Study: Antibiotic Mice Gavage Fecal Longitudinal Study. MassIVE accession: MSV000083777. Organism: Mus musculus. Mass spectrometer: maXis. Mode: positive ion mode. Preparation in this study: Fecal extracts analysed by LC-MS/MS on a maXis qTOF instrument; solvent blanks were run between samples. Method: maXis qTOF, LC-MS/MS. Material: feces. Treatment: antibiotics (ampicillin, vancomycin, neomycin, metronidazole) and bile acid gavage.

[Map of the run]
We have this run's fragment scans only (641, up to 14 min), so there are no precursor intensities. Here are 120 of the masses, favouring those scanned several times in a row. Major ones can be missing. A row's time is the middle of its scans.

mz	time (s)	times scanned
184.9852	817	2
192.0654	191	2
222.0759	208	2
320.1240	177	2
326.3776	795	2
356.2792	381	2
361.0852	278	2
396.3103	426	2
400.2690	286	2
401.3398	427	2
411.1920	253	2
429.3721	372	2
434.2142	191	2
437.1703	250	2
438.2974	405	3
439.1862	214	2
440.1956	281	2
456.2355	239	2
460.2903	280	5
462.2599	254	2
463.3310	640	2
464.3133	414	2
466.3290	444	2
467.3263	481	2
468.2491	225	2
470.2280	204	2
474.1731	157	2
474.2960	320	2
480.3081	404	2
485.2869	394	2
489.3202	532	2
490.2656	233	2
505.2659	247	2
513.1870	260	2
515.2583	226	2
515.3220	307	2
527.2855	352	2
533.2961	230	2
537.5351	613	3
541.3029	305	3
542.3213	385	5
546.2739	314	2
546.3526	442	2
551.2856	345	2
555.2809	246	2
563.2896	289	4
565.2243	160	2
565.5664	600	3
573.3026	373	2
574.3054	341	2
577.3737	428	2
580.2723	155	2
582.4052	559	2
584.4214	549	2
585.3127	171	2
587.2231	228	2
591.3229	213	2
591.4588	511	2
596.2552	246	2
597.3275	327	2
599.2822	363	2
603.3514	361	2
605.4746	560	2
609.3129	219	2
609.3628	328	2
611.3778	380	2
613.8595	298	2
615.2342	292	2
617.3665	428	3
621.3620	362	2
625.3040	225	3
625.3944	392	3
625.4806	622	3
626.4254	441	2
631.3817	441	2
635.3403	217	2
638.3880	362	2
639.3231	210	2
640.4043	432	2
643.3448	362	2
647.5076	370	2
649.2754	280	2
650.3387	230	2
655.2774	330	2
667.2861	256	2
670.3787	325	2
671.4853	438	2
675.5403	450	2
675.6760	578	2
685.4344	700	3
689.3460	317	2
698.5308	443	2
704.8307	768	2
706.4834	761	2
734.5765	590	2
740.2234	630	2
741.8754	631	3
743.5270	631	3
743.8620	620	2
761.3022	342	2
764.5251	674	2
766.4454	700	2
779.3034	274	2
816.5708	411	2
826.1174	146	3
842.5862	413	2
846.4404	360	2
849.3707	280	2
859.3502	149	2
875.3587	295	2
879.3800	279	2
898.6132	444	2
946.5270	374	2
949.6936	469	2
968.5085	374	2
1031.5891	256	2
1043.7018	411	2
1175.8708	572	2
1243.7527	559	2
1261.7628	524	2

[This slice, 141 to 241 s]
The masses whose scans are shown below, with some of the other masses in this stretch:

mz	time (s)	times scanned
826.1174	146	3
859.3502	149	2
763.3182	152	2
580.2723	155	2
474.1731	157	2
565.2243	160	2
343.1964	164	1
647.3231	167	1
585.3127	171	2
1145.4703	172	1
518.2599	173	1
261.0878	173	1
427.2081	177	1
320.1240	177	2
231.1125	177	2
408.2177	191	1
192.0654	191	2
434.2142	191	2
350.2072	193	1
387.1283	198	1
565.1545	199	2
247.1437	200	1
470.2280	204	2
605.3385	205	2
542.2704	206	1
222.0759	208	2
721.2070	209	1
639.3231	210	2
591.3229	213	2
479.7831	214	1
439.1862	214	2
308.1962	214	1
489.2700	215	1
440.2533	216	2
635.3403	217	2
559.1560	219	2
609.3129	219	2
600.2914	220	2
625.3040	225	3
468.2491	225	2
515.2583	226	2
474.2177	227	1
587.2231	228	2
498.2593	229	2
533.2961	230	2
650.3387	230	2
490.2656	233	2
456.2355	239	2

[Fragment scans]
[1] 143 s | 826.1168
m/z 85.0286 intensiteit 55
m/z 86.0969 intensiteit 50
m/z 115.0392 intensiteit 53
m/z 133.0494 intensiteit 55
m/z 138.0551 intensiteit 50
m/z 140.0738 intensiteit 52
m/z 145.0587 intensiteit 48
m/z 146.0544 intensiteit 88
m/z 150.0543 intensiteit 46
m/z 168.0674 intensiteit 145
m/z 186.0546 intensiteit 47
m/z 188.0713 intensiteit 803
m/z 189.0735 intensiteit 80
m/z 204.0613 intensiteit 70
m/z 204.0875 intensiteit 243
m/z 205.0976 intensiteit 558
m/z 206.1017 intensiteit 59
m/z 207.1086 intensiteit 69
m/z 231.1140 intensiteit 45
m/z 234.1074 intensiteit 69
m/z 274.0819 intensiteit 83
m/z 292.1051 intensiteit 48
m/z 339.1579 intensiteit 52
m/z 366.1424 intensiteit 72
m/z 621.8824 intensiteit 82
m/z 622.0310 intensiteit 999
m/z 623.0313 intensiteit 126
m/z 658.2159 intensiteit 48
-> Small ions: 138.0551 C7H8NO2+, 133.0494 C5H9O4+, 115.0392 C5H7O3+, 85.0286 C4H5O2+.

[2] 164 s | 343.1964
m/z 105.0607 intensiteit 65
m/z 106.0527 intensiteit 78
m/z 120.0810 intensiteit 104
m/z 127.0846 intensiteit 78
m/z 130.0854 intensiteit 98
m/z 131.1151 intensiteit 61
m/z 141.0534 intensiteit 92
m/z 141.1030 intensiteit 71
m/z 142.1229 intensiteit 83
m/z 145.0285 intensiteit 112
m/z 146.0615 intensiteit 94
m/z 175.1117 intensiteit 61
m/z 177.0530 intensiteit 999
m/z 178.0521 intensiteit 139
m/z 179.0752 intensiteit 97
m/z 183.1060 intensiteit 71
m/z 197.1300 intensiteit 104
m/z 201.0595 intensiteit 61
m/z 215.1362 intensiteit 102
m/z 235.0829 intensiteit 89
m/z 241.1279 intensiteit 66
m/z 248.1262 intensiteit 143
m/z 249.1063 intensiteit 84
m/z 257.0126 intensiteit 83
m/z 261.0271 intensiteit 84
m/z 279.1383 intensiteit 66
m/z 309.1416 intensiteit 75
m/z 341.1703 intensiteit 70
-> Small ions: 142.1229 C8H16NO+, 120.0810 C8H10N+.

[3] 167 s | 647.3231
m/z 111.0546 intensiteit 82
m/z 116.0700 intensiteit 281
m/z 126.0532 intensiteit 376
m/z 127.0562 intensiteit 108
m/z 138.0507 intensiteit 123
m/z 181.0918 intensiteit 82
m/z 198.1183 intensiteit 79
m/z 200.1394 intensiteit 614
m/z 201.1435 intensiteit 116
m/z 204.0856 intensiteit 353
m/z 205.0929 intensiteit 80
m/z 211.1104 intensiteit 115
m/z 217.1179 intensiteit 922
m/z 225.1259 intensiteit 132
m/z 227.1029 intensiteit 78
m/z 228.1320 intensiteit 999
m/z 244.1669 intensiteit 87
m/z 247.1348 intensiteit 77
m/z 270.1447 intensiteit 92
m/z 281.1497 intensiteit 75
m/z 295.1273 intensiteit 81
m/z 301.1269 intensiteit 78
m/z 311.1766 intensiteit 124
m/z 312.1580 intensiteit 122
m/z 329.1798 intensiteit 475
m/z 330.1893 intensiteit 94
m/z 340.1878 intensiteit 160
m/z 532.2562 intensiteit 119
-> Likely formula C27H46N6O12 ([M+H]+, ion C27H47N6O12+). Estimated probability 0.95.
Assigned peaks: 111.0546: C5H7N2O+ | 116.0700: C5H10NO2+ | 126.0532: C4H6N4O+• | 200.1394: C9H18N3O2+ | 204.0856: C8H14NO5+ | 205.0929: C6H13N4O4+ | 211.1104: C13H13N3+• | 217.1179: C9H17N2O4+ | 225.1259: C14H15N3+• | 228.1320: C8H16N6O2+• | 270.1447: C12H20N3O4+ | 281.1497: C14H21N2O4+ | 312.1580: C17H20N4O2+• | 329.1798: C13H29O9+ | 340.1878: C18H28O6+•
Candidates for C27H46N6O12 [M+H]+, with the chance of each: CC(=O)NC1C(NC(=O)CC(N)C(=O)NC(CC(C)C)C(=O)NC(C(=O)N2CCCC2C(=O)O)C(C)O)OC(CO)C(O)C1O (in silico) 0.14 | other 0.86

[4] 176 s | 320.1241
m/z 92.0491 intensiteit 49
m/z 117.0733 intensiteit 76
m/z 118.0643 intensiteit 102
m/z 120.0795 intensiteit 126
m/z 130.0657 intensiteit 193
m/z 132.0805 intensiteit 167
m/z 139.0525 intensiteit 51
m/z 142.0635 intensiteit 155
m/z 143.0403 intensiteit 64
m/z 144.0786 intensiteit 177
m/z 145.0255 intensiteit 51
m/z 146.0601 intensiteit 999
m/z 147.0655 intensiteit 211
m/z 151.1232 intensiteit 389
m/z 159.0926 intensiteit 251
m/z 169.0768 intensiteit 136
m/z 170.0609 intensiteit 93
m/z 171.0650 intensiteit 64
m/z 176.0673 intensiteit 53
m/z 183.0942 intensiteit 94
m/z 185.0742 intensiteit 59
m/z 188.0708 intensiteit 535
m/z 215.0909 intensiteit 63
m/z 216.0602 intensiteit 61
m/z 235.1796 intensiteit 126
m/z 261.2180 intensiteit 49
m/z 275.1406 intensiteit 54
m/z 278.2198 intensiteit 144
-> Likely formula C15H17N3O5 ([M+H]+, ion C15H18N3O5+). Estimated probability 0.92. Class: Carboxylic acids and derivatives.
Assigned peaks: 92.0491: C6H6N+ | 118.0643: C8H8N+ | 130.0657: C9H8N+ | 132.0805: C9H10N+ | 146.0601: C9H8NO+ | 151.1232: C9H15N2+ | 169.0768: C11H9N2+ | 171.0650: C8H11O4+ | 176.0673: C5H10N3O4+ | 188.0708: C11H10NO2+ | 215.0909: C10H15O5+

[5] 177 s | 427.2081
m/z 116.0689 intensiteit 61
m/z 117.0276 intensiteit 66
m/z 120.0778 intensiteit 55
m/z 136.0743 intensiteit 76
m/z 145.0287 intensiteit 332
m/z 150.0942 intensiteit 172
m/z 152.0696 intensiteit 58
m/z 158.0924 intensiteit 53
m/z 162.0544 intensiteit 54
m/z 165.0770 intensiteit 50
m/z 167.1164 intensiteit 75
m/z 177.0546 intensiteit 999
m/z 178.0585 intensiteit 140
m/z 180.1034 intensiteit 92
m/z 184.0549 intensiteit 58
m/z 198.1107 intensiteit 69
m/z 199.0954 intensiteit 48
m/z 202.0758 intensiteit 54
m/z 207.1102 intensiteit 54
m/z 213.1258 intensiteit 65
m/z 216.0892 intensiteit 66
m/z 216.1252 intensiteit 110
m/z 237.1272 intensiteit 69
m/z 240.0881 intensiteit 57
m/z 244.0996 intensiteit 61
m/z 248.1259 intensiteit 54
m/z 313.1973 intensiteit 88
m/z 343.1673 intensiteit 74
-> Likely formula C20H30N2O8 ([M+H]+, ion C20H31N2O8+). A better scan would help confirm this. Estimated probability 0.79.
Assigned peaks: 145.0287: C9H5O2+ | 152.0696: C8H10NO2+ | 162.0544: C9H8NO2+ | 177.0546: C10H9O3+ | 199.0954: C10H15O4+ | 216.1252: C13H16N2O+• | 237.1272: C17H17O+
Candidates for C20H30N2O8 [M+H]+, with the chance of each: COc1cc(C=CC(=O)NCCCCNCC(=O)C(O)C(O)C(O)CO)ccc1O (in silico) 0.15 | other 0.85

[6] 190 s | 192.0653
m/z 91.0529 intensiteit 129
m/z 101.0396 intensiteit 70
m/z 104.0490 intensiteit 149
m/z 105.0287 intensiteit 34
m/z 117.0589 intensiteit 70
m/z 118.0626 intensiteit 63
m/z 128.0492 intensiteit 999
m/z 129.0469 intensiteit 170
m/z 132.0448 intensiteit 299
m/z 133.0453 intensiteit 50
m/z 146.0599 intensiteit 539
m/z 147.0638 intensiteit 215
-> Ion formula C10H10NO3+; adduct and structure open. Another ion of the same compound would help confirm this. Estimated probability 0.98.
Assigned peaks: 104.0490: C7H6N+ (C3H4O3 lost) | 128.0492: C9H6N+ (CH2O2 + H2O lost) | 132.0448: C8H6NO+ (C2H4O2 lost) | 146.0599: C9H8NO+ (CH2O2 lost)

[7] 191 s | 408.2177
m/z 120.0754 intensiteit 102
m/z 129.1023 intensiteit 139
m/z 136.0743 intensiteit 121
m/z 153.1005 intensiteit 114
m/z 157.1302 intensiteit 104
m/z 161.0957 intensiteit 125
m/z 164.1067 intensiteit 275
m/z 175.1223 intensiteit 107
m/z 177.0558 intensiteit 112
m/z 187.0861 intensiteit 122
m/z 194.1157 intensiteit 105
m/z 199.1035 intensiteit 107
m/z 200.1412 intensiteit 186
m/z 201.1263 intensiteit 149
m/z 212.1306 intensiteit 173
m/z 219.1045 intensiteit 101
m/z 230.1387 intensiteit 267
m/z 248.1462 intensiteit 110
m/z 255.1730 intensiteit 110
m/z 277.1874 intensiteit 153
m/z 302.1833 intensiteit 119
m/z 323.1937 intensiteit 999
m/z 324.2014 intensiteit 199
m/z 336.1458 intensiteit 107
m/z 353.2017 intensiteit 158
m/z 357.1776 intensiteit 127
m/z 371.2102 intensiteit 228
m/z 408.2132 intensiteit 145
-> Small ions: 164.1067 C10H14NO+, 129.1023 C6H13N2O+.

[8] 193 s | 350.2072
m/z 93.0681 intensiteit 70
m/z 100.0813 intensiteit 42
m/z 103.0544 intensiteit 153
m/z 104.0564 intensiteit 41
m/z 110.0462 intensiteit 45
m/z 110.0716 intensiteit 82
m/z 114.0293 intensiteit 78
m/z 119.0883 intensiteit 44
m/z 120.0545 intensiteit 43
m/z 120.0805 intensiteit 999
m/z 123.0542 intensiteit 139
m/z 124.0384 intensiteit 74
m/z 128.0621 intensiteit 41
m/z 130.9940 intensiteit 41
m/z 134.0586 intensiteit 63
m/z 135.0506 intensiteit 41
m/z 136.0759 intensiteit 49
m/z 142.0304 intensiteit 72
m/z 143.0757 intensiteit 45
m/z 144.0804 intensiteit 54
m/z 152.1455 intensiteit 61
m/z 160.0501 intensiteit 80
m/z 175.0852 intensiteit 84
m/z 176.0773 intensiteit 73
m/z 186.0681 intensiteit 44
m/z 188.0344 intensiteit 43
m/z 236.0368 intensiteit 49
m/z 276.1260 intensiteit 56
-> Likely formula C18H27N3O4 ([M+H]+, ion C18H28N3O4+). Estimated probability 0.86.
Assigned peaks: 103.0544: C8H7+ | 110.0716: C5H8N3+ | 114.0293: C3H4N3O2+ | 120.0545: C6H6N3+ | 120.0805: C8H10N+ | 123.0542: C6H7N2O+ | 124.0384: C6H6NO2+ | 136.0759: C8H10NO+ | 144.0804: C10H10N+ | 160.0501: C8H6N3O+ | 188.0344: C10H6NO3+
Candidates for C18H27N3O4 [M+H]+, with the chance of each: Phe-Ala-Ile, CCC(C)C(NC(=O)C(C)NC(=O)C(N)Cc1ccccc1)C(=O)O 0.15 | Phe-Leu-Ala, CC(C)CC(NC(=O)C(N)Cc1ccccc1)C(=O)NC(C)C(=O)O 0.08 | Phe-Ile-Ala, CCC(C)C(NC(=O)C(N)Cc1ccccc1)C(=O)NC(C)C(=O)O 0.04 | other 0.73

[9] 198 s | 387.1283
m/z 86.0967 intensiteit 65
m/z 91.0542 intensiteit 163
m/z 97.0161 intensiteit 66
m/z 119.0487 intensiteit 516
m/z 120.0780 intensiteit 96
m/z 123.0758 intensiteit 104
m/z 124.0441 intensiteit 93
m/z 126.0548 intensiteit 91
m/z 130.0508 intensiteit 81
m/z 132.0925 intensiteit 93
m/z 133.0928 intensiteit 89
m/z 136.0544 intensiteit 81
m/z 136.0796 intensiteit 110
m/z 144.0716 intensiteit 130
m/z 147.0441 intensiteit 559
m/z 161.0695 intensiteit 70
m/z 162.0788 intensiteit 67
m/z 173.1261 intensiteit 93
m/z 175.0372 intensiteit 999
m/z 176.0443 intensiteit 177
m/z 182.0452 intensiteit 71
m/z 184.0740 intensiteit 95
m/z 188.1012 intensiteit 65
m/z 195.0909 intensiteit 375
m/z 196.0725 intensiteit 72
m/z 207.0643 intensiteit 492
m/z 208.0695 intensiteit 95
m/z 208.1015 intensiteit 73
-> Likely formula C17H22O10 ([M+H]+, ion C17H23O10+). Some main peaks are unassigned, so the spectrum may be mixed.

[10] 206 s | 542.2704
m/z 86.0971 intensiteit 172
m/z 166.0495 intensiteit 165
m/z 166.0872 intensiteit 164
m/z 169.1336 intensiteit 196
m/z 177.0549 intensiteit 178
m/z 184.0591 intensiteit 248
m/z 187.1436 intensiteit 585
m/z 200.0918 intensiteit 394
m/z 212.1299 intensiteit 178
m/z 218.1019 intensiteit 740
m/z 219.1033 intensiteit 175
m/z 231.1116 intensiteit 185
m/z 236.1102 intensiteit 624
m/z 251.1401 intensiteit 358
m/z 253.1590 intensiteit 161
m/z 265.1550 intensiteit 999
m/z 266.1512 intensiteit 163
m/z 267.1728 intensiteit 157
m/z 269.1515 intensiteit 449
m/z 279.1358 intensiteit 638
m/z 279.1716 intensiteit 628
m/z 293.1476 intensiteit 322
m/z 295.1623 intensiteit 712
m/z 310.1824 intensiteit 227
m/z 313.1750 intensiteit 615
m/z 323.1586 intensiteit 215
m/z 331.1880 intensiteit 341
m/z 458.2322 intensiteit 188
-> Likely formula C25H39N3O10 ([M+H]+, ion C25H40N3O10+). Estimated probability 0.91. Class: Carboxylic acids and derivatives.
Assigned peaks: 86.0971: C5H12N+ | 166.0495: C8H8NO3+ | 169.1336: C9H17N2O+ | 177.0549: C10H9O3+ | 187.1436: C9H19N2O2+ | 200.0918: C9H14NO4+ | 212.1299: C14H16N2+• | 218.1019: C9H16NO5+ | 231.1116: C13H15N2O2+ | 253.1590: C18H21O+ | 265.1550: C14H21N2O3+ | 266.1512: C15H22O4+• | 267.1728: C17H21N3+• | 269.1515: C16H19N3O+• | 279.1358: C17H17N3O+• | 313.1750: C15H25N2O5+ | 331.1880: C18H25N3O3+•
Candidates for C25H39N3O10 [M+H]+, with the chance of each: CC(C)CC(NC(=O)C(NCC(=O)C(O)C(O)C(O)CO)C(C)O)C(=O)NC(Cc1ccccc1)C(=O)O (in silico) 0.18 | CCC(C)C(NC(=O)C(NCC(=O)C(O)C(O)C(O)CO)C(C)O)C(=O)NC(Cc1ccccc1)C(=O)O (in silico) 0.03 | other 0.79

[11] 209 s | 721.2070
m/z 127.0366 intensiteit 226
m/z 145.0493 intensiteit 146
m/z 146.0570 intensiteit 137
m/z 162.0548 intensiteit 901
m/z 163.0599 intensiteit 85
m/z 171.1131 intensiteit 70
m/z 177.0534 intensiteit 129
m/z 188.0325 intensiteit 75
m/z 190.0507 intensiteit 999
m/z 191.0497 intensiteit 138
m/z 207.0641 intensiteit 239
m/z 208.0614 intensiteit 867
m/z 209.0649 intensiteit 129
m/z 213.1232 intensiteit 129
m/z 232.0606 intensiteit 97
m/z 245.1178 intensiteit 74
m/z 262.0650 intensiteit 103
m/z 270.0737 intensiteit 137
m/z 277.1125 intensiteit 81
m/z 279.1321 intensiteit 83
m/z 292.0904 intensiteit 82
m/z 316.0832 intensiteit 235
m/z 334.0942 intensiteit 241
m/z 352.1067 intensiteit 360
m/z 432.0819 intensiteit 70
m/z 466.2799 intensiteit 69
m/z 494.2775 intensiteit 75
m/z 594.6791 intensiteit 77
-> Small ions: 171.1131 C8H15N2O2+, 145.0493 C6H9O4+.

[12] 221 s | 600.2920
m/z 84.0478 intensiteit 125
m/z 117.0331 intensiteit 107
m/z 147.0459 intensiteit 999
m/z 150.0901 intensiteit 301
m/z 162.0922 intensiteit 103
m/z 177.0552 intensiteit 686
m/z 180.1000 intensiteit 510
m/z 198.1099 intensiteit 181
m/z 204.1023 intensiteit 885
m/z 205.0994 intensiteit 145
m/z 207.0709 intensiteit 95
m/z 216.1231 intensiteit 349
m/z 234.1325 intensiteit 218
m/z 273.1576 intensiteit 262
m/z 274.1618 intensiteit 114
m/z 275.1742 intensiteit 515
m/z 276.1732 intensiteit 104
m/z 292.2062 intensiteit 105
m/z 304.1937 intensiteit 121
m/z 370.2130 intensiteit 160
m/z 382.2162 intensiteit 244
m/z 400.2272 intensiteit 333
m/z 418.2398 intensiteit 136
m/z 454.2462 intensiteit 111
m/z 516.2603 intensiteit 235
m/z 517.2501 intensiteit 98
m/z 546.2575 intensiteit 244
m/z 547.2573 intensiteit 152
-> Likely formula C31H41N3O9 ([M+H]+, ion C31H42N3O9+). Estimated probability 0.92.
Assigned peaks: 117.0331: C8H5O+ | 162.0922: C10H12NO+ | 177.0552: C10H9O3+ | 204.1023: C12H14NO2+ | 216.1231: C10H18NO4+ | 234.1325: C10H20NO5+ | 275.1742: C16H23N2O2+ | 292.2062: C21H26N+ | 304.1937: C21H24N2+• | 370.2130: C21H28N3O3+ | 400.2272: C27H30NO2+ | 418.2398: C30H30N2+• | 454.2462: C26H34N2O5+• | 516.2603: C28H38NO8+ (C3H4N2O lost) | 546.2575: C28H38N2O9+•
Candidates for C31H41N3O9 [M+H]+, with the chance of each: O=C(C=Cc1ccc(O)cc1)NCCCN(CCCCNCC(=O)C(O)C(O)C(O)CO)C(=O)C=Cc1ccc(O)cc1 (in silico) 0.15 | other 0.85

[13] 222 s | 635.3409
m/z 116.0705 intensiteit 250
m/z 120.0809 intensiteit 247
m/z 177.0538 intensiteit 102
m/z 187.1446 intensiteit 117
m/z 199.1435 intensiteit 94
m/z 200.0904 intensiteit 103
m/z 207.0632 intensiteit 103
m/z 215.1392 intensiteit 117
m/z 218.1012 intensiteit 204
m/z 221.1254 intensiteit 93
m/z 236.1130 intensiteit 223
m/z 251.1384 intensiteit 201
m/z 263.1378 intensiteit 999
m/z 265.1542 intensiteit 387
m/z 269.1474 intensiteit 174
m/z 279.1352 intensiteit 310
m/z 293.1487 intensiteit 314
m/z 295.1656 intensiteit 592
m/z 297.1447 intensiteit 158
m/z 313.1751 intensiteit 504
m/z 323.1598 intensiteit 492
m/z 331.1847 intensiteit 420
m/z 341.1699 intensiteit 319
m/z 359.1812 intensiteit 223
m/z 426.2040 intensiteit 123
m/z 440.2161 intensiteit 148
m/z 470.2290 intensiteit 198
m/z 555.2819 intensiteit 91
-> Small ions: 120.0809 C8H10N+, 116.0705 C5H10NO2+. Possible markers: 120.0809 (phenylalanine immonium).

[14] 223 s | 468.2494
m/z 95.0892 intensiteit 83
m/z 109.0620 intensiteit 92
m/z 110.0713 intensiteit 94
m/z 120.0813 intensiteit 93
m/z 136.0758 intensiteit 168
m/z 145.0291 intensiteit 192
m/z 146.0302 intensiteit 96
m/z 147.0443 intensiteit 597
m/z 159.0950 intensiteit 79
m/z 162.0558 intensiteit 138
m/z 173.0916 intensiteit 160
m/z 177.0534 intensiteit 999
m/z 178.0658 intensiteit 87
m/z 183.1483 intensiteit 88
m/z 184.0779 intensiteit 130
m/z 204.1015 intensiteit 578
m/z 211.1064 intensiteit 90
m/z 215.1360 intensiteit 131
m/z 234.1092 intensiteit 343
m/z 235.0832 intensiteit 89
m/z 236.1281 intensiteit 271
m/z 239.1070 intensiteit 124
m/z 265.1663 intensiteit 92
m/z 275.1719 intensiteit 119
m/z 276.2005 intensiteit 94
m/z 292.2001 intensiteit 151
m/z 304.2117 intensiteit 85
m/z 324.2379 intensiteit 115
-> [M+H]+ of C26H33N3O5; a weak lead is COc1cc(C=CC(=O)NCCCCNCCCNC(=O)C=Cc2ccc(O)cc2)ccc1O or something close to it. Estimated probability 0.51.
Assigned peaks: 110.0713: C5H8N3+ | 120.0813: C8H10N+ | 136.0758: C8H10NO+ | 145.0291: C9H5O2+ | 147.0443: C9H7O2+ | 162.0558: C9H8NO2+ | 173.0916: C7H13N2O3+ | 177.0534: C8H7N3O2+• | 178.0658: C13H8N+ | 183.1483: C10H19N2O+ | 204.1015: C12H14NO2+ | 234.1092: C8H16N3O5+ | 236.1281: C13H18NO3+ | 239.1070: C16H15O2+
Candidates for C26H33N3O5 [M+H]+, with the chance of each: COc1cc(C=CC(=O)NCCCCNCCCNC(=O)C=Cc2ccc(O)cc2)ccc1O 0.14 | COc1cc(C=CC(=O)N(CCCN)CCCCNC(=O)C=Cc2ccc(O)cc2)ccc1O 0.08 | COc1cc(C=CC(=O)NCCCNCCCCNC(=O)C=Cc2ccc(O)cc2)ccc1O 0.07 | COc1cc(C=CC(=O)NCCCCN(CCCN)C(=O)C=Cc2ccc(O)cc2)ccc1O 0.06 | other 0.65

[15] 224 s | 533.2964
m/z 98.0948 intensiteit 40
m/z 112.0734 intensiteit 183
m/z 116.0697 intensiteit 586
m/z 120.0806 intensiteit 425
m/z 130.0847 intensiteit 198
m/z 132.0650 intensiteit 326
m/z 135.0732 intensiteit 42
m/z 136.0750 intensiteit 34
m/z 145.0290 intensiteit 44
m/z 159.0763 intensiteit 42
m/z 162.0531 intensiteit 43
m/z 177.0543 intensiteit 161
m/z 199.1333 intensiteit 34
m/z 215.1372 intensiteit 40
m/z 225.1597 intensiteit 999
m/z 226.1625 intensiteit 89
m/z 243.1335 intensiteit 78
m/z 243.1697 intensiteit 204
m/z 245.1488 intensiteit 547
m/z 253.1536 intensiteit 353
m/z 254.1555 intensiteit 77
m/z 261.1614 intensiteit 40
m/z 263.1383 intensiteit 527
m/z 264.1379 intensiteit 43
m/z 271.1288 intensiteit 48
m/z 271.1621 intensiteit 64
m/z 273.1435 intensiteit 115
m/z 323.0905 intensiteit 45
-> Likely formula C27H40N4O7 ([M+H]+, ion C27H41N4O7+). Estimated probability 0.72.
Assigned peaks: 116.0697: C5H10NO2+ | 120.0806: C8H10N+ | 132.0650: C5H10NO3+ | 145.0290: C9H5O2+ | 159.0763: C6H11N2O3+ | 177.0543: C10H9O3+ | 225.1597: C12H21N2O2+ | 243.1335: C11H19N2O4+ | 243.1697: C12H23N2O3+ | 245.1488: C11H21N2O4+ | 253.1536: C13H21N2O3+ | 263.1383: C14H19N2O3+ | 264.1379: C18H18NO+ | 271.1288: C12H19N2O5+ | 273.1435: C12H21N2O5+

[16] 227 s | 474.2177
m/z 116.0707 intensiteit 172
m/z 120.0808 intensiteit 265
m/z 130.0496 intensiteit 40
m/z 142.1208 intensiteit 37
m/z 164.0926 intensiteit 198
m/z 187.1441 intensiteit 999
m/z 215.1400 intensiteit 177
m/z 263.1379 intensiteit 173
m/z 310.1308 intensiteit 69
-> Small ions: 164.0926 C7H10N5+, 120.0808 C8H10N+, 116.0707 C5H10NO2+. Possible markers: 120.0808 (phenylalanine immonium).

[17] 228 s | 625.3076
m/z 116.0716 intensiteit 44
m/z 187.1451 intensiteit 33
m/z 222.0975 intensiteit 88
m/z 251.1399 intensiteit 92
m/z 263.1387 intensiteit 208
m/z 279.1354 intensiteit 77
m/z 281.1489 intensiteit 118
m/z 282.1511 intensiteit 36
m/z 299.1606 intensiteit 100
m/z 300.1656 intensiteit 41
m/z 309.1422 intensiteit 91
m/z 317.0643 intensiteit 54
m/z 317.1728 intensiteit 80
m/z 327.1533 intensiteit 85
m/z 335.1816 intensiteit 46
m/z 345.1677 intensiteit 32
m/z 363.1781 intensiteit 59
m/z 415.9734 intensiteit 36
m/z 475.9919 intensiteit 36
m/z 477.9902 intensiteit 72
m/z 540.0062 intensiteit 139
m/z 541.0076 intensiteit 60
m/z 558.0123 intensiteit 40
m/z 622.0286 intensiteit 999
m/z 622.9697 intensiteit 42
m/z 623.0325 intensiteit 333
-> Likely formula C29H44N4O11 ([M+H]+, ion C29H45N4O11+). Some main peaks are unassigned, so the spectrum may be mixed.

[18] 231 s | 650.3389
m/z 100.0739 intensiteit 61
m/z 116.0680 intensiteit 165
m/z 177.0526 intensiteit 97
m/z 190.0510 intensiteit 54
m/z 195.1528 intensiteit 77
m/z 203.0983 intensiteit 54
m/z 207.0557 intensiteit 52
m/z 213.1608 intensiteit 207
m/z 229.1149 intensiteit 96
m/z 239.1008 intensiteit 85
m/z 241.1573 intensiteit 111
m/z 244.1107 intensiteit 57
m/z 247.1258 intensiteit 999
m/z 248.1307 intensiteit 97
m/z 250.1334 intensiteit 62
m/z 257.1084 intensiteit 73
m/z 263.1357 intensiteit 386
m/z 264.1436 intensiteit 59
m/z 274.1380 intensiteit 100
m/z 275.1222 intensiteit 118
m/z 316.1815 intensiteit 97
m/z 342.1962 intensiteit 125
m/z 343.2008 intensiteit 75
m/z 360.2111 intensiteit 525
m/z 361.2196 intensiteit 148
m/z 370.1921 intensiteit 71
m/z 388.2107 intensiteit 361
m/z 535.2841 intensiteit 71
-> Likely formula C31H47N5O10 ([M+H]+, ion C31H48N5O10+).

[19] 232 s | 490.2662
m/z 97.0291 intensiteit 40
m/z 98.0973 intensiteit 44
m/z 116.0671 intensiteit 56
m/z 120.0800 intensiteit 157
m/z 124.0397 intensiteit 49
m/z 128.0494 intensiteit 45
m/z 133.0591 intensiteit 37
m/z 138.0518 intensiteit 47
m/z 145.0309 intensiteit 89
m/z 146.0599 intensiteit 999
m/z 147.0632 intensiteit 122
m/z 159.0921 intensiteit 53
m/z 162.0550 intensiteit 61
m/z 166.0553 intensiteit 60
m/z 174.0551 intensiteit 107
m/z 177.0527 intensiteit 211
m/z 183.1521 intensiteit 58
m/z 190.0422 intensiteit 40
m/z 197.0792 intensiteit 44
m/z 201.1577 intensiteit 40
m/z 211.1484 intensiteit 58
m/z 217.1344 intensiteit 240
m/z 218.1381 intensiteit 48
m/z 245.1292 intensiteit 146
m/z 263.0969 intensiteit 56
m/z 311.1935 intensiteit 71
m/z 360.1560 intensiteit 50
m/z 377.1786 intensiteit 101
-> Likely formula C24H35N5O6 ([M+H]+, ion C24H36N5O6+). A better scan would help confirm this. Estimated probability 0.89.
Assigned peaks: 97.0291: C5H5O2+ | 98.0973: C6H12N+ | 120.0800: C8H10N+ | 124.0397: C6H6NO2+ | 128.0494: C9H6N+ | 146.0599: C9H8NO+ | 159.0921: C10H11N2+ | 162.0550: C9H8NO2+ | 174.0551: C10H8NO2+ | 177.0527: C8H7N3O2+• | 211.1484: C16H19+ | 217.1344: C13H17N2O+ | 245.1292: C14H17N2O2+ | 360.1560: C18H22N3O5+

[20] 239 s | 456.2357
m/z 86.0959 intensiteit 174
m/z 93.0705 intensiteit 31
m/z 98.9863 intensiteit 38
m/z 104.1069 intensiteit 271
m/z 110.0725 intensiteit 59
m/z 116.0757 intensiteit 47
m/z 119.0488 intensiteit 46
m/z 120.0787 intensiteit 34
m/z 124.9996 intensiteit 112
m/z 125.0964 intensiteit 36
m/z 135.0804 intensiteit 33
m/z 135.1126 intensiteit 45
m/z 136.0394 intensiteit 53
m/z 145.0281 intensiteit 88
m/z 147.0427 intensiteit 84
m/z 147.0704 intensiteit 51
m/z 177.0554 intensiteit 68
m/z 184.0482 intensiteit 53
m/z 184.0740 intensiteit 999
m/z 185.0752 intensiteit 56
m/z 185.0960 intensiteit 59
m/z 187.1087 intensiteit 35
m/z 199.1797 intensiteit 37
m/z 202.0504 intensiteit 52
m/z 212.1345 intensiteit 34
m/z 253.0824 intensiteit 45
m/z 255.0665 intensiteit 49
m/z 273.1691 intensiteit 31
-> Best ion formula, uncertain: C19H39NO9P+. Estimated probability 0.57.
Assigned peaks: 86.0959: C5H12N+ | 104.1069: C5H14NO+ | 119.0488: C8H7O+ | 124.9996: C2H6O4P+ | 136.0394: C7H6NO2+ | 145.0281: C9H5O2+ | 177.0554: C10H9O3+ | 184.0740: C5H15NO4P+ | 185.0960: C13H13O+ | 202.0504: C11H8NO3+ | 253.0824: C9H18O6P+

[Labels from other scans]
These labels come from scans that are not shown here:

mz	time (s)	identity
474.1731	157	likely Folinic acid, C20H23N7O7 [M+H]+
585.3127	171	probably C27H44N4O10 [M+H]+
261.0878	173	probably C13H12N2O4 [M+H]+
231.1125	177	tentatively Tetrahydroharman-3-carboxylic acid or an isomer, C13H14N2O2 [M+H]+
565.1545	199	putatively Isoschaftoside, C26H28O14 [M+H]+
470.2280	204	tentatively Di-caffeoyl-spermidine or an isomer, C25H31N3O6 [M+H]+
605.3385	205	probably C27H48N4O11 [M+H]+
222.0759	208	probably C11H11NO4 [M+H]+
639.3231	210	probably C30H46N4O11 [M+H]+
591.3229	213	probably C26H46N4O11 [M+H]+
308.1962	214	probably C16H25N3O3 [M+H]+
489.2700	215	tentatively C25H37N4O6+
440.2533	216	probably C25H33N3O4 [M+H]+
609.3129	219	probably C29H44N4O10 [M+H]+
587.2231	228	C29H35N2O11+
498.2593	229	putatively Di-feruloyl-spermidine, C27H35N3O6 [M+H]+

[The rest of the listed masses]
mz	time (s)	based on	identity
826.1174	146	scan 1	unassigned
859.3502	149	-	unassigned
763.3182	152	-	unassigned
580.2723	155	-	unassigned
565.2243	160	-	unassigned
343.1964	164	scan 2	unassigned
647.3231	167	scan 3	probably C27H46N6O12 [M+H]+
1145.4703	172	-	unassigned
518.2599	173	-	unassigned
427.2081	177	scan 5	probably C20H30N2O8 [M+H]+
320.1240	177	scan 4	probably C15H17N3O5 [M+H]+
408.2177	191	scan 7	unassigned
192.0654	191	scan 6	probably C10H10NO3+
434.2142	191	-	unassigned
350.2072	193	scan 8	probably C18H27N3O4 [M+H]+
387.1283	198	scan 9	probably C17H22O10 [M+H]+ (the spectrum may be mixed)
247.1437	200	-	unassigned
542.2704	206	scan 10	probably C25H39N3O10 [M+H]+
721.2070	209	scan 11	unassigned
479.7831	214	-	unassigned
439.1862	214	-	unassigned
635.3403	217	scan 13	unassigned
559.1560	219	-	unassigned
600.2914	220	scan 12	probably C31H41N3O9 [M+H]+
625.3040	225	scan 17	probably C29H44N4O11 [M+H]+ (the spectrum may be mixed)
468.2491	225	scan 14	tentatively COc1cc(C=CC(=O)NCCCCNCCCNC(=O)C=Cc2ccc(O)cc2)ccc1O or an isomer, C26H33N3O5 [M+H]+
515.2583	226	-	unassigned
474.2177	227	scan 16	unassigned
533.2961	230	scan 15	probably C27H40N4O7 [M+H]+
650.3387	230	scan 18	probably C31H47N5O10 [M+H]+
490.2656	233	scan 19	probably C24H35N5O6 [M+H]+
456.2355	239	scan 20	tentatively C19H39NO9P+